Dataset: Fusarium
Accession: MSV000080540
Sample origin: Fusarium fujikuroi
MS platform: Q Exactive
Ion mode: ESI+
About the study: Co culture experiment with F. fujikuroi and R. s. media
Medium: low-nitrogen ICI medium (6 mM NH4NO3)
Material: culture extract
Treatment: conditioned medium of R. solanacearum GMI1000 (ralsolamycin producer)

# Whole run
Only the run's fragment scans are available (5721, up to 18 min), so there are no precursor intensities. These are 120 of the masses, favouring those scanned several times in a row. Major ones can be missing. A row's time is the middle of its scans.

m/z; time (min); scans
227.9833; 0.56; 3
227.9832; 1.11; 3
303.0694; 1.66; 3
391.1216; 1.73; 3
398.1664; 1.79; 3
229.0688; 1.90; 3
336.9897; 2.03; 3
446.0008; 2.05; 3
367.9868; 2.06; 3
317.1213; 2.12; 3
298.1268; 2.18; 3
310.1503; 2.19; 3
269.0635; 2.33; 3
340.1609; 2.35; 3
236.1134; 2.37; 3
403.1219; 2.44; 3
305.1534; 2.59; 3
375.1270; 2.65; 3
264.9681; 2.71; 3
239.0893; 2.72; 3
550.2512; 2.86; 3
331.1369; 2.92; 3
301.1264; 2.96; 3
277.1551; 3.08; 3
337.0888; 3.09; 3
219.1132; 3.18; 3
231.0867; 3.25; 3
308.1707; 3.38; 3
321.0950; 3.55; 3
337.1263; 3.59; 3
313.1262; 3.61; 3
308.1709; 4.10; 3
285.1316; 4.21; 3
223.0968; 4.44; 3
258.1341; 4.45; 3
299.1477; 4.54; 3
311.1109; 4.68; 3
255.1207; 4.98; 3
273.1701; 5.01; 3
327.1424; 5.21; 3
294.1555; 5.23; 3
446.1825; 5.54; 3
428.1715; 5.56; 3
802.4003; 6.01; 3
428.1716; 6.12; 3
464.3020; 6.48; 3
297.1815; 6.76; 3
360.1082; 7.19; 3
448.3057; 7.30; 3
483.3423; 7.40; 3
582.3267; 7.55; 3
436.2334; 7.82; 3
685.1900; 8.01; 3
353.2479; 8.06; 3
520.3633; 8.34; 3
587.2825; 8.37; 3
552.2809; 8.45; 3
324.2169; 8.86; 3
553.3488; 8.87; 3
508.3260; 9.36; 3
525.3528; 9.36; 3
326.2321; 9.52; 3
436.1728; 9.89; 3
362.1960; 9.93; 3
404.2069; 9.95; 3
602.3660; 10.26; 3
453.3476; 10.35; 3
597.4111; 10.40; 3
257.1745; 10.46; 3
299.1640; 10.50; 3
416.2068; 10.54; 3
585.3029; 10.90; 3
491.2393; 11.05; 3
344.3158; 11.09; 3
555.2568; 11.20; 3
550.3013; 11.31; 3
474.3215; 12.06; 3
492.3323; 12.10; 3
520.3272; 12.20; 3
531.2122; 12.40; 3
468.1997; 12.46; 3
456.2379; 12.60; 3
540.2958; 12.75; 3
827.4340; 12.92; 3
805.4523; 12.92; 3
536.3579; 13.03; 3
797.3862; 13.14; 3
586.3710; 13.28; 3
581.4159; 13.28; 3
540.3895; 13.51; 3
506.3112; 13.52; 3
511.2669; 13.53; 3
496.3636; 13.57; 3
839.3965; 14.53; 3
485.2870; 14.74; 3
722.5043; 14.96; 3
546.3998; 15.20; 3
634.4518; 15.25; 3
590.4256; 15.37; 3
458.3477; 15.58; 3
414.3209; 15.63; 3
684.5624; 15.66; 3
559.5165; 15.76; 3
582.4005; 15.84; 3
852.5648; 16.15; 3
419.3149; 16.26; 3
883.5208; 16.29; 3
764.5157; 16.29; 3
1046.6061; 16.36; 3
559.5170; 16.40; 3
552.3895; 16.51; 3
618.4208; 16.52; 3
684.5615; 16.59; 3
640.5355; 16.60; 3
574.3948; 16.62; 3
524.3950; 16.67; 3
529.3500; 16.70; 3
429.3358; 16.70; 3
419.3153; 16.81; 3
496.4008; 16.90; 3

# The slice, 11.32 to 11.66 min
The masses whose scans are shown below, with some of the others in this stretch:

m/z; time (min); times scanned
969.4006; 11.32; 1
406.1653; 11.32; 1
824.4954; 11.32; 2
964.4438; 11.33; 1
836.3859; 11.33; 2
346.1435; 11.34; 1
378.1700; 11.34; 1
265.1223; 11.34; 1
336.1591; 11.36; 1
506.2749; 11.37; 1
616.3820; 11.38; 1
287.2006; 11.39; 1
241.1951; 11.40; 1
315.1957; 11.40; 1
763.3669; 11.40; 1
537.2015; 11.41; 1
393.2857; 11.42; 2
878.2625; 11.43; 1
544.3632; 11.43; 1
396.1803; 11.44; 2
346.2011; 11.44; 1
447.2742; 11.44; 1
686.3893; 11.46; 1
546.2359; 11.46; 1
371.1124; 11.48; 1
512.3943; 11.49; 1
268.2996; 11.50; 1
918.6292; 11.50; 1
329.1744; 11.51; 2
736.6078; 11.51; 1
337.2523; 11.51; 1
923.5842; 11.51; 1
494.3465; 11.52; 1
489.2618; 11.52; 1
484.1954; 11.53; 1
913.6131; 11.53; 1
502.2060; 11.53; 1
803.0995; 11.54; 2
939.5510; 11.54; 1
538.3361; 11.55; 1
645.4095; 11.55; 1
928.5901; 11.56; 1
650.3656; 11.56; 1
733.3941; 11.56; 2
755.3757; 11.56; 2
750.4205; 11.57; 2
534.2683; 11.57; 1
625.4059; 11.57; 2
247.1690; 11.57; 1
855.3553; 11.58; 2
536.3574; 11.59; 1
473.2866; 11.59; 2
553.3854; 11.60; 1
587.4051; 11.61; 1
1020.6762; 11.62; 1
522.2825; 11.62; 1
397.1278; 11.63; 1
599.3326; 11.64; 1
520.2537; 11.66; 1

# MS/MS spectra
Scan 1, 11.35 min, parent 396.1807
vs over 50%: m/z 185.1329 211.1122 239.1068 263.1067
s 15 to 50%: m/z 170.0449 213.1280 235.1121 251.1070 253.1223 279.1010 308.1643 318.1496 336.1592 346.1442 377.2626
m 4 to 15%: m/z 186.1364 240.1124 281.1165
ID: Ion C23H26NO5+, likely [M+H]+ of C23H25NO5; structure open.
Peak formulas, by exact mass: m/z 346.1442 C22H20NO3+ | m/z 336.1592 C21H22NO3+ (C2H4O2 lost) | m/z 318.1496 C21H20NO2+ (C2H6O3 lost) | m/z 308.1643 C20H22NO2+ (C3H4O3 lost) | m/z 279.1010 C18H15O3+ (C5H11NO2 lost) | m/z 263.1067 C18H15O2+ (C5H11NO3 lost) | m/z 253.1223 C17H17O2+ (C6H9NO3 lost) | m/z 251.1070 C17H15O2+ (C6H11NO3 lost) | m/z 239.1068 C16H15O2+ (C7H11NO3 lost) | m/z 235.1121 C17H15O+ (C6H11NO4 lost) | m/z 213.1280 C15H17O+ (C8H9NO4 lost) | m/z 211.1122 C15H15O+ (C8H11NO4 lost) | m/z 185.1329 C14H17+ | m/z 170.0449 C7H8NO4+

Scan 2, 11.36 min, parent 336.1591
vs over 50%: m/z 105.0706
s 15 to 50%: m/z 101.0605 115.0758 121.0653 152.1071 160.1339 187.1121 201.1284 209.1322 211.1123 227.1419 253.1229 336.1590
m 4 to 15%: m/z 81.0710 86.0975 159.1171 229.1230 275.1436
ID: Composition C21H22NO3+; not identified further.
Peak formulas, by exact mass: m/z 336.1590 C21H22NO3+ (precursor) | m/z 275.1436 C20H19O+ (CH3NO2 lost) | m/z 253.1229 C17H17O2+ (C4H5NO lost) | m/z 229.1230 C15H17O2+ (C6H5NO lost) | m/z 211.1123 C15H15O+ (C6H7NO2 lost) | m/z 209.1322 C16H17+ (C5H5NO3 lost) | m/z 201.1284 C14H17O+ (C7H5NO2 lost) | m/z 187.1121 C13H15O+ (C8H7NO2 lost) | m/z 159.1171 C12H15+ (C9H7NO3 lost) | m/z 152.1071 C9H14NO+ (C12H8O2 lost) | m/z 121.0653 C8H9O+ | m/z 115.0758 C6H11O2+ | m/z 105.0706 C8H9+ | m/z 101.0605 C5H9O2+ | m/z 86.0975 C5H12N+ | m/z 81.0710 C6H9+

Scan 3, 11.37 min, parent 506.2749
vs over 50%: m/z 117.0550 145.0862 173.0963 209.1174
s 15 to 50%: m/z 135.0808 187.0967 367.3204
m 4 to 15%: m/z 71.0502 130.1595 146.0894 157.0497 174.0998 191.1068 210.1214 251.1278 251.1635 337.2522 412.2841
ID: Ion C27H40NO8+, likely [M+NH4]+ of C27H36O8; structure open.
Peak formulas, by exact mass: m/z 337.2522 C24H33O+ (C3H7NO7 lost) | m/z 251.1278 C14H19O4+ | m/z 209.1174 C12H17O3+ | m/z 191.1068 C12H15O2+ | m/z 187.0967 C9H15O4+ | m/z 173.0963 C12H13O+ | m/z 157.0497 C7H9O4+ | m/z 145.0862 C7H13O3+ | m/z 135.0808 C9H11O+ | m/z 117.0550 C5H9O3+ | m/z 71.0502 C4H7O+

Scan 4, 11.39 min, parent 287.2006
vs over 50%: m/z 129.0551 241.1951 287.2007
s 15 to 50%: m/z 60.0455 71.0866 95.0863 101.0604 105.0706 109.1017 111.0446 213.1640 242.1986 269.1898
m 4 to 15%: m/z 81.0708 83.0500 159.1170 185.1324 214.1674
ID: Composition C19H27O2+; not identified further.
Peak formulas, by exact mass: m/z 287.2007 C19H27O2+ (precursor) | m/z 269.1898 C19H25O+ (H2O lost) | m/z 241.1951 C18H25+ (CH2O2 lost) | m/z 213.1640 C16H21+ (C3H6O2 lost) | m/z 185.1324 C14H17+ (C5H10O2 lost) | m/z 159.1170 C12H15+ (C7H12O2 lost) | m/z 111.0446 C6H7O2+ (C13H20 lost) | m/z 109.1017 C8H13+ (C11H14O2 lost) | m/z 105.0706 C8H9+ (C11H18O2 lost) | m/z 101.0604 C5H9O2+ (C14H18 lost) | m/z 95.0863 C7H11+ (C12H16O2 lost) | m/z 83.0500 C5H7O+ | m/z 81.0708 C6H9+ | m/z 71.0866 C5H11+

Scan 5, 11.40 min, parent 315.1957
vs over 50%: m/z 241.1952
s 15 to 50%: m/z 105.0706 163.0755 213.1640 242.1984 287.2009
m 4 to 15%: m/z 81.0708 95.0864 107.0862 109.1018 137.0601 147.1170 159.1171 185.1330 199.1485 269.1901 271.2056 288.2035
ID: Composition C20H27O3+; not identified further.
Peak formulas, by exact mass: m/z 287.2009 C19H27O2+ (CO lost) | m/z 271.2056 C19H27O+ (CO2 lost) | m/z 269.1901 C19H25O+ (CH2O2 lost) | m/z 241.1952 C18H25+ (C2H2O3 lost) | m/z 213.1640 C16H21+ (C4H6O3 lost) | m/z 199.1485 C15H19+ (C5H8O3 lost) | m/z 185.1330 C14H17+ (C6H10O3 lost) | m/z 163.0755 C10H11O2+ (C10H16O lost) | m/z 159.1171 C12H15+ (C8H12O3 lost) | m/z 147.1170 C11H15+ (C9H12O3 lost) | m/z 137.0601 C8H9O2+ (C12H18O lost) | m/z 109.1018 C8H13+ | m/z 107.0862 C8H11+ | m/z 105.0706 C8H9+ | m/z 95.0864 C7H11+ | m/z 81.0708 C6H9+

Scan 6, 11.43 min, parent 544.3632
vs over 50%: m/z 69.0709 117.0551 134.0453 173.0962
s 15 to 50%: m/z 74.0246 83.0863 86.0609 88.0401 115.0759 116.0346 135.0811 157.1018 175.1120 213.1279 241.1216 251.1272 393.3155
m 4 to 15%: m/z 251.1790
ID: Ion formula probably C32H50NO6+.
Peak formulas, by exact mass: m/z 393.3155 C28H41O+ (C4H9NO5 lost) | m/z 251.1790 C19H23+ | m/z 213.1279 C15H17O+ | m/z 175.1120 C12H15O+ | m/z 173.0962 C12H13O+ | m/z 157.1018 C12H13+ | m/z 135.0811 C9H11O+ | m/z 134.0453 C4H8NO4+ | m/z 117.0551 C5H9O3+ | m/z 116.0346 C4H6NO3+ | m/z 115.0759 C6H11O2+ | m/z 88.0401 C3H6NO2+ | m/z 86.0609 C4H8NO+ | m/z 83.0863 C6H11+ | m/z 74.0246 C2H4NO2+ | m/z 69.0709 C5H9+

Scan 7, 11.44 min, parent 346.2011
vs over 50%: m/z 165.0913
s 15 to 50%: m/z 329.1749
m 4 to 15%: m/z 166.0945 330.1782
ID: Composition C20H28NO4+; not identified further.
Peak formulas, by exact mass: m/z 329.1749 C20H25O4+ (NH3 lost) | m/z 165.0913 C10H13O2+ (C10H15NO2 lost)

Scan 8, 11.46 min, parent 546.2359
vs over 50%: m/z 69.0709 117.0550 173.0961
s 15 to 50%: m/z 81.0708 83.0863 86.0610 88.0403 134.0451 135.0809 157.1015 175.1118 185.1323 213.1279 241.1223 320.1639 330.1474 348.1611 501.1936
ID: Ion formula probably C28H36NO10+.
Peak formulas, by exact mass: m/z 348.1611 C22H22NO3+ (C6H14O7 lost) | m/z 330.1474 C19H22O5+• | m/z 320.1639 C21H22NO2+ | m/z 241.1223 C16H17O2+ | m/z 213.1279 C15H17O+ | m/z 185.1323 C14H17+ | m/z 175.1118 C12H15O+ | m/z 173.0961 C12H13O+ | m/z 157.1015 C12H13+ | m/z 135.0809 C9H11O+ | m/z 117.0550 C5H9O3+ | m/z 83.0863 C6H11+ | m/z 81.0708 C6H9+ | m/z 69.0709 C5H9+

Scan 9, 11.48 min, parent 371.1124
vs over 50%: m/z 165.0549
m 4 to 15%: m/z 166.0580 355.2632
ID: Composition C20H19O7+; not identified further.
Peak formulas, by exact mass: m/z 165.0549 C9H9O3+

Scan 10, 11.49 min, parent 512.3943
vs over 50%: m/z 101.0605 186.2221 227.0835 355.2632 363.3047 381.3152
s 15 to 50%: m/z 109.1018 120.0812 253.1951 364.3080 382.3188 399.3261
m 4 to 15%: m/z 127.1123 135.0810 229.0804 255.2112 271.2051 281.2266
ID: Composition C29H54NO6+; not identified further.
Peak formulas, by exact mass: m/z 399.3261 C27H43O2+ | m/z 381.3152 C27H41O+ | m/z 363.3047 C27H39+ | m/z 281.2266 C21H29+ | m/z 271.2051 C19H27O+ | m/z 255.2112 C19H27+ | m/z 253.1951 C19H25+ | m/z 186.2221 C12H28N+ | m/z 135.0810 C9H11O+ | m/z 127.1123 C8H15O+ | m/z 109.1018 C8H13+ | m/z 101.0605 C5H9O2+

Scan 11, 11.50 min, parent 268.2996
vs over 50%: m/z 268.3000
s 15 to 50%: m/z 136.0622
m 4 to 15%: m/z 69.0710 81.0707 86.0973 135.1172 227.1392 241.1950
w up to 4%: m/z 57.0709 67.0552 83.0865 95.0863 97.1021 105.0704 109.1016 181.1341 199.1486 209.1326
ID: Ion C18H38N+, likely [M+H]+ of C18H37N; structure open.

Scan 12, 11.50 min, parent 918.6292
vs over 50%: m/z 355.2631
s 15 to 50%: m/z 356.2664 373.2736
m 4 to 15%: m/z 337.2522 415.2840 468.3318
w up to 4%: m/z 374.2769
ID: Composition C52H88NO12+; not identified further. Another ion of the same compound would help confirm this.
Peak formulas, by exact mass: m/z 468.3318 C26H46NO6+ | m/z 415.2840 C26H39O4+ | m/z 373.2736 C24H37O3+ | m/z 355.2631 C24H35O2+ | m/z 337.2522 C24H33O+

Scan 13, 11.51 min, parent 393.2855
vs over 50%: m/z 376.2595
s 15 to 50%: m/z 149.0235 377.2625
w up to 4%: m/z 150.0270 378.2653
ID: Ion formula probably C21H37N4O3+.
Peak formulas, by exact mass: m/z 376.2595 C21H34N3O3+ (NH3 lost) | m/z 149.0235 C8H5O3+
Candidates for C21H33N3O3 [M+NH4]+, with the chance of each: 25% CC(C)(C)C(=O)Nc1cc(NC(=O)C(C)(C)C)cc(NC(=O)C(C)(C)C)c1 | 75% none of these

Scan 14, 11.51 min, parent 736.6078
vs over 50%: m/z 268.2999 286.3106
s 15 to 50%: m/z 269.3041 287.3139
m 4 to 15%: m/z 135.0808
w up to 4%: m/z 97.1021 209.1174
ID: Ranked ion formulas (unconfirmed): C44H82NO7+, score 0.86. Top candidate: [M+H]+ of C44H81NO7. Under C44H82NO7+: fragments: 286.3106 C18H40NO+, 268.2999 C18H38N+, 135.0808 C9H11O+. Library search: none.

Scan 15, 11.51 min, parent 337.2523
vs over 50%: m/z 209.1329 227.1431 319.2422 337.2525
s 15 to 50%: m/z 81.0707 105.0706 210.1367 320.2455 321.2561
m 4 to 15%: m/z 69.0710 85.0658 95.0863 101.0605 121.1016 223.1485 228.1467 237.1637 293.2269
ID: Ion formula probably C24H33O+. May be an in-source fragment.
Peak formulas, by exact mass: m/z 337.2525 C24H33O+ (precursor) | m/z 319.2422 C24H31+ (H2O lost) | m/z 293.2269 C22H29+ (C2H4O lost) | m/z 237.1637 C18H21+ (C6H12O lost) | m/z 227.1431 C16H19O+ (C8H14 lost) | m/z 223.1485 C17H19+ (C7H14O lost) | m/z 209.1329 C16H17+ (C8H16O lost) | m/z 121.1016 C9H13+ | m/z 105.0706 C8H9+ | m/z 95.0863 C7H11+ | m/z 85.0658 C5H9O+ | m/z 81.0707 C6H9+ | m/z 69.0710 C5H9+

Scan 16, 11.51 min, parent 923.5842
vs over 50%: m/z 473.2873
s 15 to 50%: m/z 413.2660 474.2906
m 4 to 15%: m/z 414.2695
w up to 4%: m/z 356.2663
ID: Composition C52H84NaO12+; not identified further. Likely class: Steroids and steroid derivatives.
Peak formulas, by exact mass: m/z 413.2660 C24H38NaO4+

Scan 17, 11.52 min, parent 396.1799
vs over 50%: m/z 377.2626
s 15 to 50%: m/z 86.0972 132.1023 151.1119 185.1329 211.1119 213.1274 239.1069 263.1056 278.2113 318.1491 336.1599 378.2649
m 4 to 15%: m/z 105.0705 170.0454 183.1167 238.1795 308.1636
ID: Ion formula probably C23H26NO5+.
Peak formulas, by exact mass: m/z 336.1599 C21H22NO3+ (C2H4O2 lost) | m/z 318.1491 C21H20NO2+ (C2H6O3 lost) | m/z 239.1069 C16H15O2+ (C7H11NO3 lost) | m/z 213.1274 C15H17O+ (C8H9NO4 lost) | m/z 211.1119 C15H15O+ (C8H11NO4 lost) | m/z 185.1329 C14H17+ | m/z 183.1167 C14H15+ | m/z 170.0454 C7H8NO4+ | m/z 151.1119 C10H15O+ | m/z 132.1023 C6H14NO2+ | m/z 105.0705 C8H9+ | m/z 86.0972 C5H12N+

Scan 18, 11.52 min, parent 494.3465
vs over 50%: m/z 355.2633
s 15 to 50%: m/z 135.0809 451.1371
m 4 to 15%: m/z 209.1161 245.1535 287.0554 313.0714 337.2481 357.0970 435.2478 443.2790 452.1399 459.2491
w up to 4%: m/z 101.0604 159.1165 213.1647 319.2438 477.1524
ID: Ion formula probably C28H48NO6+. Much of the strong signal is not assigned to this ion.

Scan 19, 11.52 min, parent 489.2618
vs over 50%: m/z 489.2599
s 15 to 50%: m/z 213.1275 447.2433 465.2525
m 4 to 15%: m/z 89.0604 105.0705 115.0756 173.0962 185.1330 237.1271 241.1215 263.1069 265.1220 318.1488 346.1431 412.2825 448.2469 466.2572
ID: By mass alone: 115.0756 C6H11O2+, 105.0705 C8H9+, 89.0604 C4H9O2+. Possible markers: 89.0604 (polyethylene glycol unit). No formula scored well. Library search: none.

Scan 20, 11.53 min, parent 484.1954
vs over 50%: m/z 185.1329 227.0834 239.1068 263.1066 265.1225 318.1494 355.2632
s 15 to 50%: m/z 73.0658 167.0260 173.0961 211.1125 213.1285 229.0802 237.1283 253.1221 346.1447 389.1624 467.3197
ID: Ion C26H30NO8+, likely [M+H]+ of C26H29NO8; structure open.
Peak formulas, by exact mass: m/z 346.1447 C22H20NO3+ (C4H10O5 lost) | m/z 318.1494 C21H20NO2+ (C5H10O6 lost) | m/z 265.1225 C18H17O2+ | m/z 263.1066 C18H15O2+ | m/z 253.1221 C17H17O2+ | m/z 239.1068 C16H15O2+ | m/z 237.1283 C17H17O+ | m/z 213.1285 C15H17O+ | m/z 211.1125 C15H15O+ | m/z 185.1329 C14H17+ | m/z 173.0961 C12H13O+ | m/z 73.0658 C4H9O+

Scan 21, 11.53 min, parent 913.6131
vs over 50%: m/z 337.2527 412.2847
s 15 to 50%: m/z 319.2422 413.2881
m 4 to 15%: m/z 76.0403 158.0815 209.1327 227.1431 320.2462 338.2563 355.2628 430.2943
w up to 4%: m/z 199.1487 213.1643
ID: Composition C52H85N2O11+; not identified further.
Peak formulas, by exact mass: m/z 412.2847 C26H38NO3+ | m/z 355.2628 C24H35O2+ | m/z 337.2527 C24H33O+ | m/z 319.2422 C24H31+ | m/z 227.1431 C16H19O+ | m/z 209.1327 C16H17+ | m/z 158.0815 C7H12NO3+ | m/z 76.0403 C2H6NO2+

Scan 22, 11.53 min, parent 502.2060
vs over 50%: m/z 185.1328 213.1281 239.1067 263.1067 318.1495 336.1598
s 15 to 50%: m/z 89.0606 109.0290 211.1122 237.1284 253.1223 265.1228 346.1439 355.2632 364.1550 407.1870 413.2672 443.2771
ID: Ion C26H32NO9+, likely [M+H]+ of C26H31NO9; structure open. A better scan would help confirm this.
Peak formulas, by exact mass: m/z 407.1870 C25H27O5+ (CH5NO4 lost) | m/z 364.1550 C22H22NO4+ (C4H10O5 lost) | m/z 336.1598 C21H22NO3+ (C5H10O6 lost) | m/z 318.1495 C21H20NO2+ (C5H12O7 lost) | m/z 265.1228 C18H17O2+ | m/z 263.1067 C18H15O2+ | m/z 253.1223 C17H17O2+ | m/z 239.1067 C16H15O2+ | m/z 237.1284 C17H17O+ | m/z 213.1281 C15H17O+ | m/z 211.1122 C15H15O+ | m/z 185.1328 C14H17+ | m/z 109.0290 C6H5O2+ | m/z 89.0606 C4H9O2+

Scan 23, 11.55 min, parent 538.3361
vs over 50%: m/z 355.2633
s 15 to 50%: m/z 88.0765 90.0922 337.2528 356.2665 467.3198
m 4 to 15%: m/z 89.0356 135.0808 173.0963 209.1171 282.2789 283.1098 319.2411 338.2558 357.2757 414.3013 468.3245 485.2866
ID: Ion formula probably C29H48NO8+.
Peak formulas, by exact mass: m/z 414.3013 C26H40NO3+ (C3H8O5 lost) | m/z 355.2633 C24H35O2+ (C5H13NO6 lost) | m/z 282.2789 C18H36NO+ | m/z 209.1171 C12H17O3+ | m/z 173.0963 C12H13O+ | m/z 135.0808 C9H11O+ | m/z 90.0922 C4H12NO+ | m/z 88.0765 C4H10NO+

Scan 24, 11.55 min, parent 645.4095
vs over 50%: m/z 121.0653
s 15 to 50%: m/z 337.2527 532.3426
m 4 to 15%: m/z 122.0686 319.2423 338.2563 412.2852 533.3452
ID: By mass alone: 121.0653 C8H9O+. Ranked ion formulas (unconfirmed): C36H57N2O8+, score 0.19. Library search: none.

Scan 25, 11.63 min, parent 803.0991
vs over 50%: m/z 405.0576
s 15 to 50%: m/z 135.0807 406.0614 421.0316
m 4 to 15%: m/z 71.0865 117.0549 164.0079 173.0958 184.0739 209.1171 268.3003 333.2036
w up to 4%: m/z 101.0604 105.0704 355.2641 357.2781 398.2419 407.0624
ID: By mass alone: 135.0807 C9H11O+, 117.0549 C5H9O3+, 71.0865 C5H11+. No formula scored well. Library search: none.

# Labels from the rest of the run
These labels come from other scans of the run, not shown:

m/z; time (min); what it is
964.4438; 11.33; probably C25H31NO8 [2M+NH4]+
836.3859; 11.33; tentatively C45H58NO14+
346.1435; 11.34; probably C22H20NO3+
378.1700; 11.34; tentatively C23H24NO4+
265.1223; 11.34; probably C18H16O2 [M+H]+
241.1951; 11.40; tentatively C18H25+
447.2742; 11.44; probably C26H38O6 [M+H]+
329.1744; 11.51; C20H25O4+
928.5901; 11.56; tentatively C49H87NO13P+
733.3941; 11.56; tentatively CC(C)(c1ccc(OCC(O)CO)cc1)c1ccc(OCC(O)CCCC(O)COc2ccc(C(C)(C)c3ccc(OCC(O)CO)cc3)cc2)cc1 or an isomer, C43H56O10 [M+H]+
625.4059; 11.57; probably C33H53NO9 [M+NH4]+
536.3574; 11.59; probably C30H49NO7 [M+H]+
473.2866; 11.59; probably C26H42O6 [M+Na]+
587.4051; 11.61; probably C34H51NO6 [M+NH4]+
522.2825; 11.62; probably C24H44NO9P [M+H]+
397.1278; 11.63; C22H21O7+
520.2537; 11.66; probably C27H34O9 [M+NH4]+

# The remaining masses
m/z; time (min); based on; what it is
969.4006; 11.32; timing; probably [2M+Na]+ of the molecule that gives 964.4438 (C25H31NO8)
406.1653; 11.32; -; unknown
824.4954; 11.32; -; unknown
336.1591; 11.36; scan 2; C21H22NO3+
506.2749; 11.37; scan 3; probably C27H36O8 [M+NH4]+
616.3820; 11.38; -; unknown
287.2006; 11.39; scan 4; C19H27O2+
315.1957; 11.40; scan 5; C20H27O3+
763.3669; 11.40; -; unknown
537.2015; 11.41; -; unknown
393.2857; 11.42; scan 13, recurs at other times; tentatively C21H37N4O3+ (perhaps background, or a peak's tail)
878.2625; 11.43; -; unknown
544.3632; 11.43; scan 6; tentatively C32H50NO6+
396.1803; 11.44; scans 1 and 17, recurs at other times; probably C23H25NO5 [M+H]+ (perhaps background, or a peak's tail)
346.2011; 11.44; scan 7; C20H28NO4+
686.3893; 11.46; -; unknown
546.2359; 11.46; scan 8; tentatively C28H36NO10+
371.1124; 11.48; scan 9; C20H19O7+
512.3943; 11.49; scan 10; C29H54NO6+
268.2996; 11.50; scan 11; probably C18H37N [M+H]+
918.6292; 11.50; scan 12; probably C52H88NO12+
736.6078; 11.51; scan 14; unknown
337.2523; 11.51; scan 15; tentatively C24H33O+
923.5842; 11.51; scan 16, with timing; probably [2M+Na]+ of the molecule that gives 473.2866 (C26H42O6)
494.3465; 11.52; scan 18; tentatively C28H48NO6+ (the spectrum may be mixed)
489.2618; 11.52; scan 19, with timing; probably [M+K]+ of the molecule that gives 473.2866 (C26H42O6)
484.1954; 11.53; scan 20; probably C26H29NO8 [M+H]+
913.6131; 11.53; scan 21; C52H85N2O11+
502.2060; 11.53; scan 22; probably C26H31NO9 [M+H]+
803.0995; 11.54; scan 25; unknown
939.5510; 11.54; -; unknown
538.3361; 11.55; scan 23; tentatively C29H48NO8+
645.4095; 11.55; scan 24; unknown
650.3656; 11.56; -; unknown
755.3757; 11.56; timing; probably [M+Na]+ of the molecule that gives 733.3941 (C43H56O10)
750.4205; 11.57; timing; probably [M+NH4]+ of the molecule that gives 733.3941 (C43H56O10)
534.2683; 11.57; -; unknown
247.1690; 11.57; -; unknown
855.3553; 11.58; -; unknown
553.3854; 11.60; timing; probably [M+NH4]+ of the molecule that gives 536.3574 (C30H49NO7)
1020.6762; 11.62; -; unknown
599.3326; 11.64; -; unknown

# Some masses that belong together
- At 11.33 min, 2 masses probably come from one molecule, C25H31NO8: 964.4438 [2M+NH4]+ and 969.4006 [2M+Na]+.
- At 11.56 min, 3 masses probably come from one molecule, tentatively CC(C)(c1ccc(OCC(O)CO)cc1)c1ccc(OCC(O)CCCC(O)COc2ccc(C(C)(C)c3ccc(OCC(O)CO)cc3)cc2)cc1 or an isomer (C43H56O10): 733.3941 [M+H]+, 755.3757 [M+Na]+ and 750.4205 [M+NH4]+.
- At 11.59 min, 2 masses probably come from one molecule, C30H49NO7: 536.3574 [M+H]+ and 553.3854 [M+NH4]+.
- At 11.59 min, 3 masses probably come from one molecule, C26H42O6: 473.2866 [M+Na]+, 489.2618 [M+K]+ and 923.5842 [2M+Na]+.